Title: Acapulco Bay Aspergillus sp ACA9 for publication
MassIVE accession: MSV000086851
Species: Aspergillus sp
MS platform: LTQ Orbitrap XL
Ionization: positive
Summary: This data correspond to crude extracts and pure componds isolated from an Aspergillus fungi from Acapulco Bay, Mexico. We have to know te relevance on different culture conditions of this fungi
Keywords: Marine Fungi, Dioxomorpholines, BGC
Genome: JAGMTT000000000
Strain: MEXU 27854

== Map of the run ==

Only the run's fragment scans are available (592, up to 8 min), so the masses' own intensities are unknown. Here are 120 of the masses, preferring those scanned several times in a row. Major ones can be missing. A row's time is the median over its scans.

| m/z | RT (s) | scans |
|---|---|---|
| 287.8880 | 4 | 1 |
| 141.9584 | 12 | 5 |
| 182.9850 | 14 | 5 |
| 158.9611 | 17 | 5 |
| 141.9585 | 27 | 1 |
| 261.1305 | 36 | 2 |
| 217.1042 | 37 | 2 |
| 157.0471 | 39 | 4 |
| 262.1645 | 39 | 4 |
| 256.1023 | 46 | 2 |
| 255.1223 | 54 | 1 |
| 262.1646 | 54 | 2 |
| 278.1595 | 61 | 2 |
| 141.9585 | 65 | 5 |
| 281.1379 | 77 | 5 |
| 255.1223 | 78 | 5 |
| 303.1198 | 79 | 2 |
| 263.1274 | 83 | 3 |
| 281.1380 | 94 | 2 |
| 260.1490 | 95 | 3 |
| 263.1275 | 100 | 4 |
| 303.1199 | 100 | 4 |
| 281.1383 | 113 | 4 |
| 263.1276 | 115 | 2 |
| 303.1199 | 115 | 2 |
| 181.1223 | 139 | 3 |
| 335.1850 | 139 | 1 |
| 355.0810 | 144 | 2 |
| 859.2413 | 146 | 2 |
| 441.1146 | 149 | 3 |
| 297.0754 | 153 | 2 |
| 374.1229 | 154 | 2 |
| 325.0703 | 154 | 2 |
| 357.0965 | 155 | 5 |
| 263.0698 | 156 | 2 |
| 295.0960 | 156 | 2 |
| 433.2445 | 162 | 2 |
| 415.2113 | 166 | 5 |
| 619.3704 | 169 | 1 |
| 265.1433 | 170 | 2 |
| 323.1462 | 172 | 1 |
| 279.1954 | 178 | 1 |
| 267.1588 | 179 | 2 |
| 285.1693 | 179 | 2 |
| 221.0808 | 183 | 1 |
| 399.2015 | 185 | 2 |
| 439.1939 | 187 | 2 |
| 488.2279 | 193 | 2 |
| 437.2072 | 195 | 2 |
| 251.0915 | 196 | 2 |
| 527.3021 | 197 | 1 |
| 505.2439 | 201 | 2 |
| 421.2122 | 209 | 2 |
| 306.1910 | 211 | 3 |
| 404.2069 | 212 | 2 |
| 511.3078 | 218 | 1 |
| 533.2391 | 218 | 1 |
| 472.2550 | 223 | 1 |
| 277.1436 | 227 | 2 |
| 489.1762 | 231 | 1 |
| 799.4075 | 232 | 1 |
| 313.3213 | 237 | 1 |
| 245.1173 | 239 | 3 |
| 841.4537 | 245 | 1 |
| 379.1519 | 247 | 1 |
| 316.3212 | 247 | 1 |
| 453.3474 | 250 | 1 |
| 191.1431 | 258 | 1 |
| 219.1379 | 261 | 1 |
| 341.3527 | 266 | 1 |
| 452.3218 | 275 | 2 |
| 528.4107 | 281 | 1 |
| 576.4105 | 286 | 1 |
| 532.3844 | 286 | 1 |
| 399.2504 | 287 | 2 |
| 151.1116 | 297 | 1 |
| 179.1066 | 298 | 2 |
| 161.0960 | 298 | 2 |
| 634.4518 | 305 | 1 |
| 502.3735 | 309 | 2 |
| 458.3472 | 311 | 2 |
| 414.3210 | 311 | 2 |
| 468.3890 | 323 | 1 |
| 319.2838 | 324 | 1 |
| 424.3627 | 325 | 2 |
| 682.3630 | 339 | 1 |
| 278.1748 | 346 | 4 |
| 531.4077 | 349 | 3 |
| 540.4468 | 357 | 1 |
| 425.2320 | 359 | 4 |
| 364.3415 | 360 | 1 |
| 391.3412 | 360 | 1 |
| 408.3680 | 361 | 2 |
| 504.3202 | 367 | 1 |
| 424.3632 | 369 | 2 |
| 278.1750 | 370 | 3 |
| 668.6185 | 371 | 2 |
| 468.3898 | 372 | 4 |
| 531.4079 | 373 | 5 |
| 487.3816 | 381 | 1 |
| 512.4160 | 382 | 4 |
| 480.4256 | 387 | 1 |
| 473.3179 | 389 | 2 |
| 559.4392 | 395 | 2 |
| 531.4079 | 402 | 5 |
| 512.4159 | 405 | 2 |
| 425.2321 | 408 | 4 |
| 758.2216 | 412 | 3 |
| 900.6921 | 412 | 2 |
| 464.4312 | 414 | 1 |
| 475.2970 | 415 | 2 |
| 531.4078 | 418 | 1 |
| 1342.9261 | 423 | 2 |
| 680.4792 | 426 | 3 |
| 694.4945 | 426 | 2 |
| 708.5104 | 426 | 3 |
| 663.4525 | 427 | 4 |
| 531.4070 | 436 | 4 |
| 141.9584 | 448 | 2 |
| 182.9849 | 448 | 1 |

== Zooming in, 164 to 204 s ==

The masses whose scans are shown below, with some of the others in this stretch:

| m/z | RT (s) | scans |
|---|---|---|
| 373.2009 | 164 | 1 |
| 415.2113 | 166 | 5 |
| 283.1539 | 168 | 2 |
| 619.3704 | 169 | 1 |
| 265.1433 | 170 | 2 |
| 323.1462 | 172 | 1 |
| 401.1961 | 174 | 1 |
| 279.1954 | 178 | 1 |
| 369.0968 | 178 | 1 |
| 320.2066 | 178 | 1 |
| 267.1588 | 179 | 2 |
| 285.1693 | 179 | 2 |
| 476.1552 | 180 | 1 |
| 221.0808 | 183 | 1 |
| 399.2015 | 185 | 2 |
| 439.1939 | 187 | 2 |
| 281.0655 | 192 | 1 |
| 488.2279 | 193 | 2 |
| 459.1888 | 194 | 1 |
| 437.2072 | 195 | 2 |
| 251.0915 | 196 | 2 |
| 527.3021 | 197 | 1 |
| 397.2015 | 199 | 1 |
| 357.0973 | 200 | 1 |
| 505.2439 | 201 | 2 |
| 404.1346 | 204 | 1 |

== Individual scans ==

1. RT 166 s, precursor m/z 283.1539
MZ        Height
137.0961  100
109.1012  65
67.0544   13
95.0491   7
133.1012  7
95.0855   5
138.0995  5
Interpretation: Likely formula C15H22O5 ([M+H]+, ion C15H23O5+).
Peak formulas, by exact mass: 67.0544: C5H7+; 95.0491: C6H7O+; 95.0855: C7H11+; 109.1012: C8H13+; 133.1012: C10H13+; 137.0961: C9H13O+

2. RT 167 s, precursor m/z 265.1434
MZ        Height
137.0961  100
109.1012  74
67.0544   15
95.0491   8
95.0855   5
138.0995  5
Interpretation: The ion is C15H21O4+. Likely class: Prenol lipids.
Peak formulas, by exact mass: 67.0544: C5H7+; 95.0491: C6H7O+; 95.0855: C7H11+; 109.1012: C8H13+; 137.0961: C9H13O+

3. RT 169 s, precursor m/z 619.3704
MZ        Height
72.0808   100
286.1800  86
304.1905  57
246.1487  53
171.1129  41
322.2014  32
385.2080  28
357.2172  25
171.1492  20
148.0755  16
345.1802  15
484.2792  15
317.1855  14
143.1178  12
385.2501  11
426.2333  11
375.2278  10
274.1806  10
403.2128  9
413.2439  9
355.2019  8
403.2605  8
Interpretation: By mass alone: 171.1492 C9H19N2O+, 171.1129 C8H15N2O2+, 143.1178 C7H15N2O+, 72.0808 C4H10N+. Candidate ion formulas, none certain: C32H51N4O8+, score 0.12. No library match.

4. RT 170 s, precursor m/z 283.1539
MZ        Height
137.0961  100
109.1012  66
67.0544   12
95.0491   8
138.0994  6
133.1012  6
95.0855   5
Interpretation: Likely formula C15H22O5 ([M+H]+, ion C15H23O5+).
Peak formulas, by exact mass: 67.0544: C5H7+; 95.0491: C6H7O+; 95.0855: C7H11+; 109.1012: C8H13+; 133.1012: C10H13+; 137.0961: C9H13O+

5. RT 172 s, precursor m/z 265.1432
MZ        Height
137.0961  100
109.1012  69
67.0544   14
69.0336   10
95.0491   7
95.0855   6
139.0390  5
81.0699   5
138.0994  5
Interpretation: The ion is C15H21O4+. Likely class: Prenol lipids.
Peak formulas, by exact mass: 67.0544: C5H7+; 69.0336: C4H5O+; 81.0699: C6H9+; 95.0491: C6H7O+; 95.0855: C7H11+; 109.1012: C8H13+; 137.0961: C9H13O+; 139.0390: C7H7O3+

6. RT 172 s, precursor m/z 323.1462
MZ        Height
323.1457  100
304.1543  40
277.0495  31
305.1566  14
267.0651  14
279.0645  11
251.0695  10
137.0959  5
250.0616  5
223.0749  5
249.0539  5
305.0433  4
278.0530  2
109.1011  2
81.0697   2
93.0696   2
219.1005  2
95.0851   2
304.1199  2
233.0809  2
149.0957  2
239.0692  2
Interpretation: Best ion formula, uncertain: C15H24NaO6+. The call may need more than this one scan. Some main peaks are unassigned, so the spectrum may be mixed.

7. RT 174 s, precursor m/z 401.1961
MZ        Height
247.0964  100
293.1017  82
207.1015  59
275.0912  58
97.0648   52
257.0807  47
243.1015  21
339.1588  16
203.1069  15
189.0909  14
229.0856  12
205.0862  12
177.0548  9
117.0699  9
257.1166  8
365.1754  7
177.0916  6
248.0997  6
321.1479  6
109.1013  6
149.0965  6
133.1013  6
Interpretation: Best ion formula, uncertain: C23H29O6+.
Peak formulas, by exact mass: 97.0648: C6H9O+; 109.1013: C8H13+; 117.0699: C9H9+; 133.1013: C10H13+; 149.0965: C10H13O+; 177.0548: C10H9O3+; 177.0916: C11H13O2+; 189.0909: C12H13O2+; 203.1069: C13H15O2+; 205.0862: C12H13O3+; 207.1015: C12H15O3+; 229.0856: C14H13O3+; 243.1015: C15H15O3+; 247.0964: C14H15O4+; 257.0807: C15H13O4+; 257.1166: C16H17O3+; 275.0912: C15H15O5+; 293.1017: C15H17O6+; 321.1479: C21H21O3+; 339.1588: C21H23O4+; 365.1754: C23H25O4+

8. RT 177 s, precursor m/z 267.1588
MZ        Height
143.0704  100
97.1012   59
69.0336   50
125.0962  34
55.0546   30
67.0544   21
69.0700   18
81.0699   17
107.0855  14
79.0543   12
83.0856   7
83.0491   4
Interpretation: The ion is C15H23O4+.
Peak formulas, by exact mass: 55.0546: C4H7+; 67.0544: C5H7+; 69.0336: C4H5O+; 69.0700: C5H9+; 79.0543: C6H7+; 81.0699: C6H9+; 83.0491: C5H7O+; 83.0856: C6H11+; 97.1012: C7H13+; 107.0855: C8H11+; 125.0962: C8H13O+; 143.0704: C7H11O3+

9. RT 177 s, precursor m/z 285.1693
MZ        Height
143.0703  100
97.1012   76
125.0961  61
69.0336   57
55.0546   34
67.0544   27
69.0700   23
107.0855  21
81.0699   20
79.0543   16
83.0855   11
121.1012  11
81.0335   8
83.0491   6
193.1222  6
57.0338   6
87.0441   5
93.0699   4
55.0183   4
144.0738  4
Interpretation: The ion is C15H25O5+.
Peak formulas, by exact mass: 55.0183: C3H3O+; 55.0546: C4H7+; 57.0338: C3H5O+; 67.0544: C5H7+; 69.0336: C4H5O+; 69.0700: C5H9+; 79.0543: C6H7+; 81.0335: C5H5O+; 81.0699: C6H9+; 83.0491: C5H7O+; 83.0855: C6H11+; 87.0441: C4H7O2+; 93.0699: C7H9+; 97.1012: C7H13+; 107.0855: C8H11+; 121.1012: C9H13+; 125.0961: C8H13O+; 143.0703: C7H11O3+; 193.1222: C12H17O2+

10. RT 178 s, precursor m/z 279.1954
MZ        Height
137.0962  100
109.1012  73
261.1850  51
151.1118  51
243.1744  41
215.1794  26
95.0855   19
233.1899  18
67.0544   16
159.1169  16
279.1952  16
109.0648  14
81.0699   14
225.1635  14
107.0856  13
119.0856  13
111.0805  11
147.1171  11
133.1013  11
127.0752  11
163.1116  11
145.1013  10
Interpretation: The ion is C17H27O3+.
Peak formulas, by exact mass: 67.0544: C5H7+; 81.0699: C6H9+; 95.0855: C7H11+; 107.0856: C8H11+; 109.0648: C7H9O+; 109.1012: C8H13+; 111.0805: C7H11O+; 119.0856: C9H11+; 127.0752: C7H11O2+; 133.1013: C10H13+; 137.0962: C9H13O+; 145.1013: C11H13+; 147.1171: C11H15+; 151.1118: C10H15O+; 159.1169: C12H15+; 163.1116: C11H15O+; 215.1794: C16H23+; 225.1635: C17H21+; 233.1899: C16H25O+; 243.1744: C17H23O+; 261.1850: C17H25O2+; 279.1952: C17H27O3+ (precursor)

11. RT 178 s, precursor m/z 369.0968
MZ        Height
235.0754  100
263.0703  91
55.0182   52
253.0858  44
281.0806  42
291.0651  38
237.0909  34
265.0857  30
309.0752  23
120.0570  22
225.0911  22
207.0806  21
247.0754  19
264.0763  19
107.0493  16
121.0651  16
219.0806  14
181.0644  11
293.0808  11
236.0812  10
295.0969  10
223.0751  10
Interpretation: Likely formula C20H16O7 ([M+H]+, ion C20H17O7+).
Peak formulas, by exact mass: 55.0182: C3H3O+; 107.0493: C7H7O+; 120.0570: C8H8O+•; 121.0651: C8H9O+; 181.0644: C13H9O+; 207.0806: C15H11O+; 219.0806: C16H11O+; 223.0751: C15H11O2+; 225.0911: C15H13O2+; 235.0754: C16H11O2+; 237.0909: C16H13O2+; 247.0754: C17H11O2+; 253.0858: C16H13O3+; 263.0703: C17H11O3+; 265.0857: C17H13O3+; 281.0806: C17H13O4+; 291.0651: C18H11O4+; 293.0808: C18H13O4+; 295.0969: C18H15O4+; 309.0752: C18H13O5+

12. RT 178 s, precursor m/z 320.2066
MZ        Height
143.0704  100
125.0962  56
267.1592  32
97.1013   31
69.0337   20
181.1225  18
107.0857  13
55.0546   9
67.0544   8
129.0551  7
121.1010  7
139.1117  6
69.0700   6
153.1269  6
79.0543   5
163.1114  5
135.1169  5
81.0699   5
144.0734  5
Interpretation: Best ion formula, uncertain: C15H30NO6+.
Peak formulas, by exact mass: 55.0546: C4H7+; 67.0544: C5H7+; 69.0337: C4H5O+; 69.0700: C5H9+; 79.0543: C6H7+; 81.0699: C6H9+; 97.1013: C7H13+; 107.0857: C8H11+; 121.1010: C9H13+; 125.0962: C8H13O+; 129.0551: C6H9O3+; 135.1169: C10H15+; 139.1117: C9H15O+; 143.0704: C7H11O3+; 153.1269: C10H17O+; 163.1114: C11H15O+; 267.1592: C15H23O4+

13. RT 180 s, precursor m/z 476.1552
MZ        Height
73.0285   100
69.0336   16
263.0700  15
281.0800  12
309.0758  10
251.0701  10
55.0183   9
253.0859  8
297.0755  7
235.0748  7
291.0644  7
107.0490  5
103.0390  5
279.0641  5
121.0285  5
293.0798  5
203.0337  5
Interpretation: Best ion formula, uncertain: C23H26NO10+.
Peak formulas, by exact mass: 55.0183: C3H3O+; 69.0336: C4H5O+; 73.0285: C3H5O2+; 103.0390: C4H7O3+; 107.0490: C7H7O+; 121.0285: C7H5O2+; 203.0337: C11H7O4+; 235.0748: C16H11O2+; 251.0701: C16H11O3+; 253.0859: C16H13O3+; 263.0700: C17H11O3+; 279.0641: C17H11O4+; 281.0800: C17H13O4+; 293.0798: C18H13O4+; 297.0755: C17H13O5+; 309.0758: C18H13O5+

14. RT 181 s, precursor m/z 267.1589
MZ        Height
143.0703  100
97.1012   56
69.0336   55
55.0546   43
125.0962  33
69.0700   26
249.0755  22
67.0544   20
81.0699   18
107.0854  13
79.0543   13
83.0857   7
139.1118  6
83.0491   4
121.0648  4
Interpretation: The ion is C15H23O4+.
Peak formulas, by exact mass: 55.0546: C4H7+; 67.0544: C5H7+; 69.0336: C4H5O+; 69.0700: C5H9+; 79.0543: C6H7+; 81.0699: C6H9+; 83.0491: C5H7O+; 83.0857: C6H11+; 97.1012: C7H13+; 107.0854: C8H11+; 121.0648: C8H9O+; 125.0962: C8H13O+; 139.1118: C9H15O+; 143.0703: C7H11O3+

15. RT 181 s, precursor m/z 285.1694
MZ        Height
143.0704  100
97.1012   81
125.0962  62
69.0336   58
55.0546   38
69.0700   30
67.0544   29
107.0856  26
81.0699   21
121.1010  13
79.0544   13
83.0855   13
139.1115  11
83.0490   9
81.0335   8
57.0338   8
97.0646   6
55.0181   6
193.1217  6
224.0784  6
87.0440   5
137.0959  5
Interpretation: The ion is C15H25O5+.
Peak formulas, by exact mass: 55.0181: C3H3O+; 55.0546: C4H7+; 57.0338: C3H5O+; 67.0544: C5H7+; 69.0336: C4H5O+; 69.0700: C5H9+; 79.0544: C6H7+; 81.0335: C5H5O+; 81.0699: C6H9+; 83.0490: C5H7O+; 83.0855: C6H11+; 87.0440: C4H7O2+; 97.0646: C6H9O+; 97.1012: C7H13+; 107.0856: C8H11+; 121.1010: C9H13+; 125.0962: C8H13O+; 137.0959: C9H13O+; 139.1115: C9H15O+; 143.0704: C7H11O3+; 193.1217: C12H17O2+

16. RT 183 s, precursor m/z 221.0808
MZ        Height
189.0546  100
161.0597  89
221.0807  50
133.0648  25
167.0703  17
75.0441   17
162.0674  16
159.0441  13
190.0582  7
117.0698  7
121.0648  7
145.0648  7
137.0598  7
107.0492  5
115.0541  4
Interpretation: Level 3: related to the [M+H-H2O]+ ion of Sinapyl alcohol, COc1cc(C=CCO)cc(OC)c1O, with +CO (+27.9949 Da). That gives C12H13O4+. The formula is firmer than the structure.
Peak formulas, by exact mass: 107.0492: C7H7O+; 115.0541: C9H7+; 121.0648: C8H9O+; 133.0648: C9H9O+; 137.0598: C8H9O2+; 159.0441: C10H7O2+; 161.0597: C10H9O2+; 162.0674: C10H10O2+•; 189.0546: C11H9O3+; 221.0807: C12H13O4+ (precursor)

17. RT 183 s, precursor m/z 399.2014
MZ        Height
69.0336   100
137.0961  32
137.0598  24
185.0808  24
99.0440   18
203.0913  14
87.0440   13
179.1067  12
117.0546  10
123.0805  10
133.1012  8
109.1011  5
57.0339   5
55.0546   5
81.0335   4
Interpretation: Candidate ion formulas, none certain: C20H31O8+, score 0.82. The first would be C20H30O8 as [M+H]+. Under C20H31O8+: assigned ions: 203.0913 C9H15O5+, 185.0808 C9H13O4+, 179.1067 C11H15O2+, 137.0961 C9H13O+, 137.0598 C8H9O2+, 133.1012 C10H13+, 123.0805 C8H11O+, 117.0546 C5H9O3+, 109.1011 C8H13+, 99.0440 C5H7O2+, 87.0440 C4H7O2+, 81.0335 C5H5O+, 69.0336 C4H5O+, 57.0339 C3H5O+, 55.0546 C4H7+. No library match.

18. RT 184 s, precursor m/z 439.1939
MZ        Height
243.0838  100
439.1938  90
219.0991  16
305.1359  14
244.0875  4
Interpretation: The ion is C20H32NaO9+.
Peak formulas, by exact mass: 219.0991: C11H16NaO3+; 243.0838: C9H16NaO6+; 305.1359: C15H22NaO5+; 439.1938: C20H32NaO9+ (precursor)

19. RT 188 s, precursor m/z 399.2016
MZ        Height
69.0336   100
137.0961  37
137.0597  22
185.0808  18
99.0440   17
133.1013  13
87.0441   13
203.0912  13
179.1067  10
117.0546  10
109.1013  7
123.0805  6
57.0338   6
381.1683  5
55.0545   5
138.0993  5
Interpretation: Candidate ion formulas, none certain: C20H31O8+, score 0.78; C21H27N4O4+, score 0.21. The first would be C20H30O8 as [M+H]+. Under C20H31O8+: fragments: 203.0912 C9H15O5+, 185.0808 C9H13O4+, 179.1067 C11H15O2+, 137.0961 C9H13O+, 137.0597 C8H9O2+, 133.1013 C10H13+, 123.0805 C8H11O+, 117.0546 C5H9O3+, 109.1013 C8H13+, 99.0440 C5H7O2+, 87.0441 C4H7O2+, 69.0336 C4H5O+, 57.0338 C3H5O+, 55.0545 C4H7+. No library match.

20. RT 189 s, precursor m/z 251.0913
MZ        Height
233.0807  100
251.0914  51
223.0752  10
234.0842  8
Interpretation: [M+H]+ of C13H14O5; a weak lead is Citrinin, CC1=c2c(C)c(O)c(C(=O)O)c(O)c2=COC1C or something close to it.
Peak formulas, by exact mass: 233.0807: C13H13O4+; 251.0914: C13H15O5+ (precursor)

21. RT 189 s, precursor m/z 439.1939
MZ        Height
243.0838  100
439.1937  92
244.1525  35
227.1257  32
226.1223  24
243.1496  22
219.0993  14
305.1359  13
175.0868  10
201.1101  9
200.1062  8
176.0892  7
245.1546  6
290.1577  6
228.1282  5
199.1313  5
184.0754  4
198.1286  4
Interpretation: Best ion formula, uncertain: C20H32NaO9+. This scan alone may not settle the call.
Peak formulas, by exact mass: 199.1313: C9H20NaO3+; 201.1101: C8H18NaO4+; 219.0993: C11H16NaO3+; 227.1257: C10H20NaO4+; 243.0838: C9H16NaO6+; 305.1359: C15H22NaO5+; 439.1937: C20H32NaO9+ (precursor)

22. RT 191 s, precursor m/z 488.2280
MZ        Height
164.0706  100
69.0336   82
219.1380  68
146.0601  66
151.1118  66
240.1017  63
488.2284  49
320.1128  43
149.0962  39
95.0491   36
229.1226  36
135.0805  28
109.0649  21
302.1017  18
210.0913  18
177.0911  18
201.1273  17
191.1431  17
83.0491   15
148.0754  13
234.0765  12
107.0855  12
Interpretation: Best ion formula, uncertain: C26H34NO8+.
Peak formulas, by exact mass: 69.0336: C4H5O+; 83.0491: C5H7O+; 95.0491: C6H7O+; 107.0855: C8H11+; 109.0649: C7H9O+; 135.0805: C9H11O+; 146.0601: C9H8NO+; 148.0754: C9H10NO+; 149.0962: C10H13O+; 151.1118: C10H15O+; 164.0706: C9H10NO2+; 177.0911: C11H13O2+; 191.1431: C13H19O+; 201.1273: C14H17O+; 210.0913: C14H12NO+; 219.1380: C14H19O2+; 229.1226: C15H17O2+; 234.0765: C12H12NO4+; 240.1017: C15H14NO2+; 302.1017: C16H16NO5+; 320.1128: C16H18NO6+; 488.2284: C26H34NO8+ (precursor)

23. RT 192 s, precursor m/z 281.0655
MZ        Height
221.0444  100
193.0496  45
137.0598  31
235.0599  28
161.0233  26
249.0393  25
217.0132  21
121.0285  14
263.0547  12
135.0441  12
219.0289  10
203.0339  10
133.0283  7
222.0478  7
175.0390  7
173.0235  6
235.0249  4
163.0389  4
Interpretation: Likely formula C13H12O7 ([M+H]+, ion C13H13O7+).
Peak formulas, by exact mass: 121.0285: C7H5O2+; 133.0283: C8H5O2+; 135.0441: C8H7O2+; 137.0598: C8H9O2+; 161.0233: C9H5O3+; 163.0389: C9H7O3+; 175.0390: C10H7O3+; 193.0496: C10H9O4+; 203.0339: C11H7O4+; 219.0289: C11H7O5+; 221.0444: C11H9O5+; 235.0599: C12H11O5+; 249.0393: C12H9O6+; 263.0547: C13H11O6+

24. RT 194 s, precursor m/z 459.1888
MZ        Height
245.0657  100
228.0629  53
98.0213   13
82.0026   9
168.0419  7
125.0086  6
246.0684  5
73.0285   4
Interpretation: [M+Na]+ of C25H28N2O5; a weak lead is 9-deoxy-seco-PF1233 B carboxylic acid, C=CC(C)(C)C1(CC(NC(=O)C(O)Cc2ccccc2)C(=O)O)C(=O)Nc2ccccc21 or something close to it. Likely class: Carboxylic acids and derivatives. This ion alone may not settle the call.
Peak formulas, by exact mass: 73.0285: C3H5O2+; 98.0213: C2H5NNaO2+; 168.0419: C9H7NNaO+; 228.0629: C11H11NNaO3+; 245.0657: C11H12NNaO4+•

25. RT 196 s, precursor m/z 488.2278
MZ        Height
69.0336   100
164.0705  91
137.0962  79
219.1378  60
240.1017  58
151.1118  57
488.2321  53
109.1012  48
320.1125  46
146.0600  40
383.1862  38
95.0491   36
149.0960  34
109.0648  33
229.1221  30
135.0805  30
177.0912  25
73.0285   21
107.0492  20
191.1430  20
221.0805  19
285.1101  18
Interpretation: Candidate ion formulas, none certain: C26H34NO8+, score 0.81. Under C26H34NO8+: peaks explained: 383.1862 C23H27O5+, 320.1125 C16H18NO6+, 240.1017 C15H14NO2+, 229.1221 C15H17O2+, 221.0805 C12H13O4+, 219.1378 C14H19O2+, 191.1430 C13H19O+, 177.0912 C11H13O2+, 164.0705 C9H10NO2+, 151.1118 C10H15O+, 149.0960 C10H13O+, 137.0962 C9H13O+, 135.0805 C9H11O+, 109.1012 C8H13+, 109.0648 C7H9O+, 107.0492 C7H7O+, 95.0491 C6H7O+, 73.0285 C3H5O2+, 69.0336 C4H5O+. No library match.

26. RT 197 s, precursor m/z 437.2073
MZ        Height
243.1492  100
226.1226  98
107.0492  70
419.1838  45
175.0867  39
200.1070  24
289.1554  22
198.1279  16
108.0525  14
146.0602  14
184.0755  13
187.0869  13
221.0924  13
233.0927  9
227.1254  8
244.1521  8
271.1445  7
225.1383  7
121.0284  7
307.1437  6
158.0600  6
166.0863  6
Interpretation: Comes out with scan 24, and the two masses fit one molecule, C25H28N2O5, as [M+Na]+ there and [M+H]+ here. [M+H]+ of C25H28N2O5; a weak lead is 9-deoxy-seco-PF1233 B carboxylic acid, C=CC(C)(C)C1(CC(NC(=O)C(O)Cc2ccccc2)C(=O)O)C(=O)Nc2ccccc21 or something close to it. Likely class: Carboxylic acids and derivatives.
Ranked candidates for C25H28N2O5 [M+H]+: 0.26 9-deoxy-seco-PF1233 B carboxylic acid, C=CC(C)(C)C1(CC(NC(=O)C(O)Cc2ccccc2)C(=O)O)C(=O)Nc2ccccc21; 0.74 other
Peak formulas, by exact mass: 107.0492: C7H7O+; 121.0284: C7H5O2+; 146.0602: C9H8NO+; 158.0600: C10H8NO+; 166.0863: C9H12NO2+; 175.0867: C10H11N2O+; 184.0755: C12H10NO+; 187.0869: C11H11N2O+; 198.1279: C14H16N+; 200.1070: C13H14NO+; 221.0924: C11H13N2O3+; 225.1383: C15H17N2+; 226.1226: C15H16NO+; 233.0927: C12H13N2O3+; 243.1492: C15H19N2O+; 271.1445: C16H19N2O2+; 289.1554: C16H21N2O3+; 307.1437: C19H19N2O2+

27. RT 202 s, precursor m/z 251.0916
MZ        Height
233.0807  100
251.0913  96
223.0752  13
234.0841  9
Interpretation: Likely Citrinin, CC1=C2C(=COC(C)C2C)C(=O)C(C(=O)O)=C1O (C13H14O5, [M+H]+).
Ranked candidates for C13H14O5 [M+H]+: 0.81 Citrinin, CC1=C2C(=COC(C)C2C)C(=O)C(C(=O)O)=C1O; 0.19 other
Peak formulas, by exact mass: 233.0807: C13H13O4+; 251.0913: C13H15O5+ (precursor)

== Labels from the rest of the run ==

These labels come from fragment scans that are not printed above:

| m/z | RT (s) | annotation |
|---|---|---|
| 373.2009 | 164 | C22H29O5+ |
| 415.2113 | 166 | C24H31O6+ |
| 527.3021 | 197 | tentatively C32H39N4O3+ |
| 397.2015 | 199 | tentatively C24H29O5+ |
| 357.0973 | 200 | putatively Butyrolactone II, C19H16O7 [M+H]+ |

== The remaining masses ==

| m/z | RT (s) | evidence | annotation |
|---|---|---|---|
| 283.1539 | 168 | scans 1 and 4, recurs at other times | probably C15H22O5 [M+H]+ (perhaps background, or a peak's tail) |
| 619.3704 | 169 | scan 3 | no label |
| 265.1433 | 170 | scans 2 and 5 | C15H21O4+ |
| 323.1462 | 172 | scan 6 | tentatively C15H24NaO6+ (the spectrum may be mixed) |
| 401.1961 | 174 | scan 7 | tentatively C23H29O6+ |
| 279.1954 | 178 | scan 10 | C17H27O3+ |
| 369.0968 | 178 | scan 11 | probably C20H16O7 [M+H]+ |
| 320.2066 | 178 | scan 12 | tentatively C15H30NO6+ |
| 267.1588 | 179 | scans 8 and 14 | C15H23O4+ |
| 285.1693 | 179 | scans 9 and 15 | C15H25O5+ |
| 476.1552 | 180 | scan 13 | tentatively C23H26NO10+ |
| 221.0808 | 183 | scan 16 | C12H13O4+ |
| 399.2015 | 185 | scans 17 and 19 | no label |
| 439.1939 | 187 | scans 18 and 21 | C20H32NaO9+ |
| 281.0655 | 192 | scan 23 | probably C13H12O7 [M+H]+ |
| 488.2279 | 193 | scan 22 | tentatively C26H34NO8+ |
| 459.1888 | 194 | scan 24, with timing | probably [M+Na]+ of the molecule that gives 437.2072 (tentatively 9-deoxy-seco-PF1233 B carboxylic acid or an isomer) |
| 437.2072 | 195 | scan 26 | tentatively 9-deoxy-seco-PF1233 B carboxylic acid or an isomer, C25H28N2O5 [M+H]+ |
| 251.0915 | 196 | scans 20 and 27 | likely Citrinin, C13H14O5 [M+H]+ |
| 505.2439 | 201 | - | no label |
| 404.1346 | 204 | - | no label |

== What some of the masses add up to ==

- At 195 s, 2 masses probably come from one molecule, tentatively 9-deoxy-seco-PF1233 B carboxylic acid or an isomer (C25H28N2O5): 437.2072 [M+H]+ and 459.1888 [M+Na]+.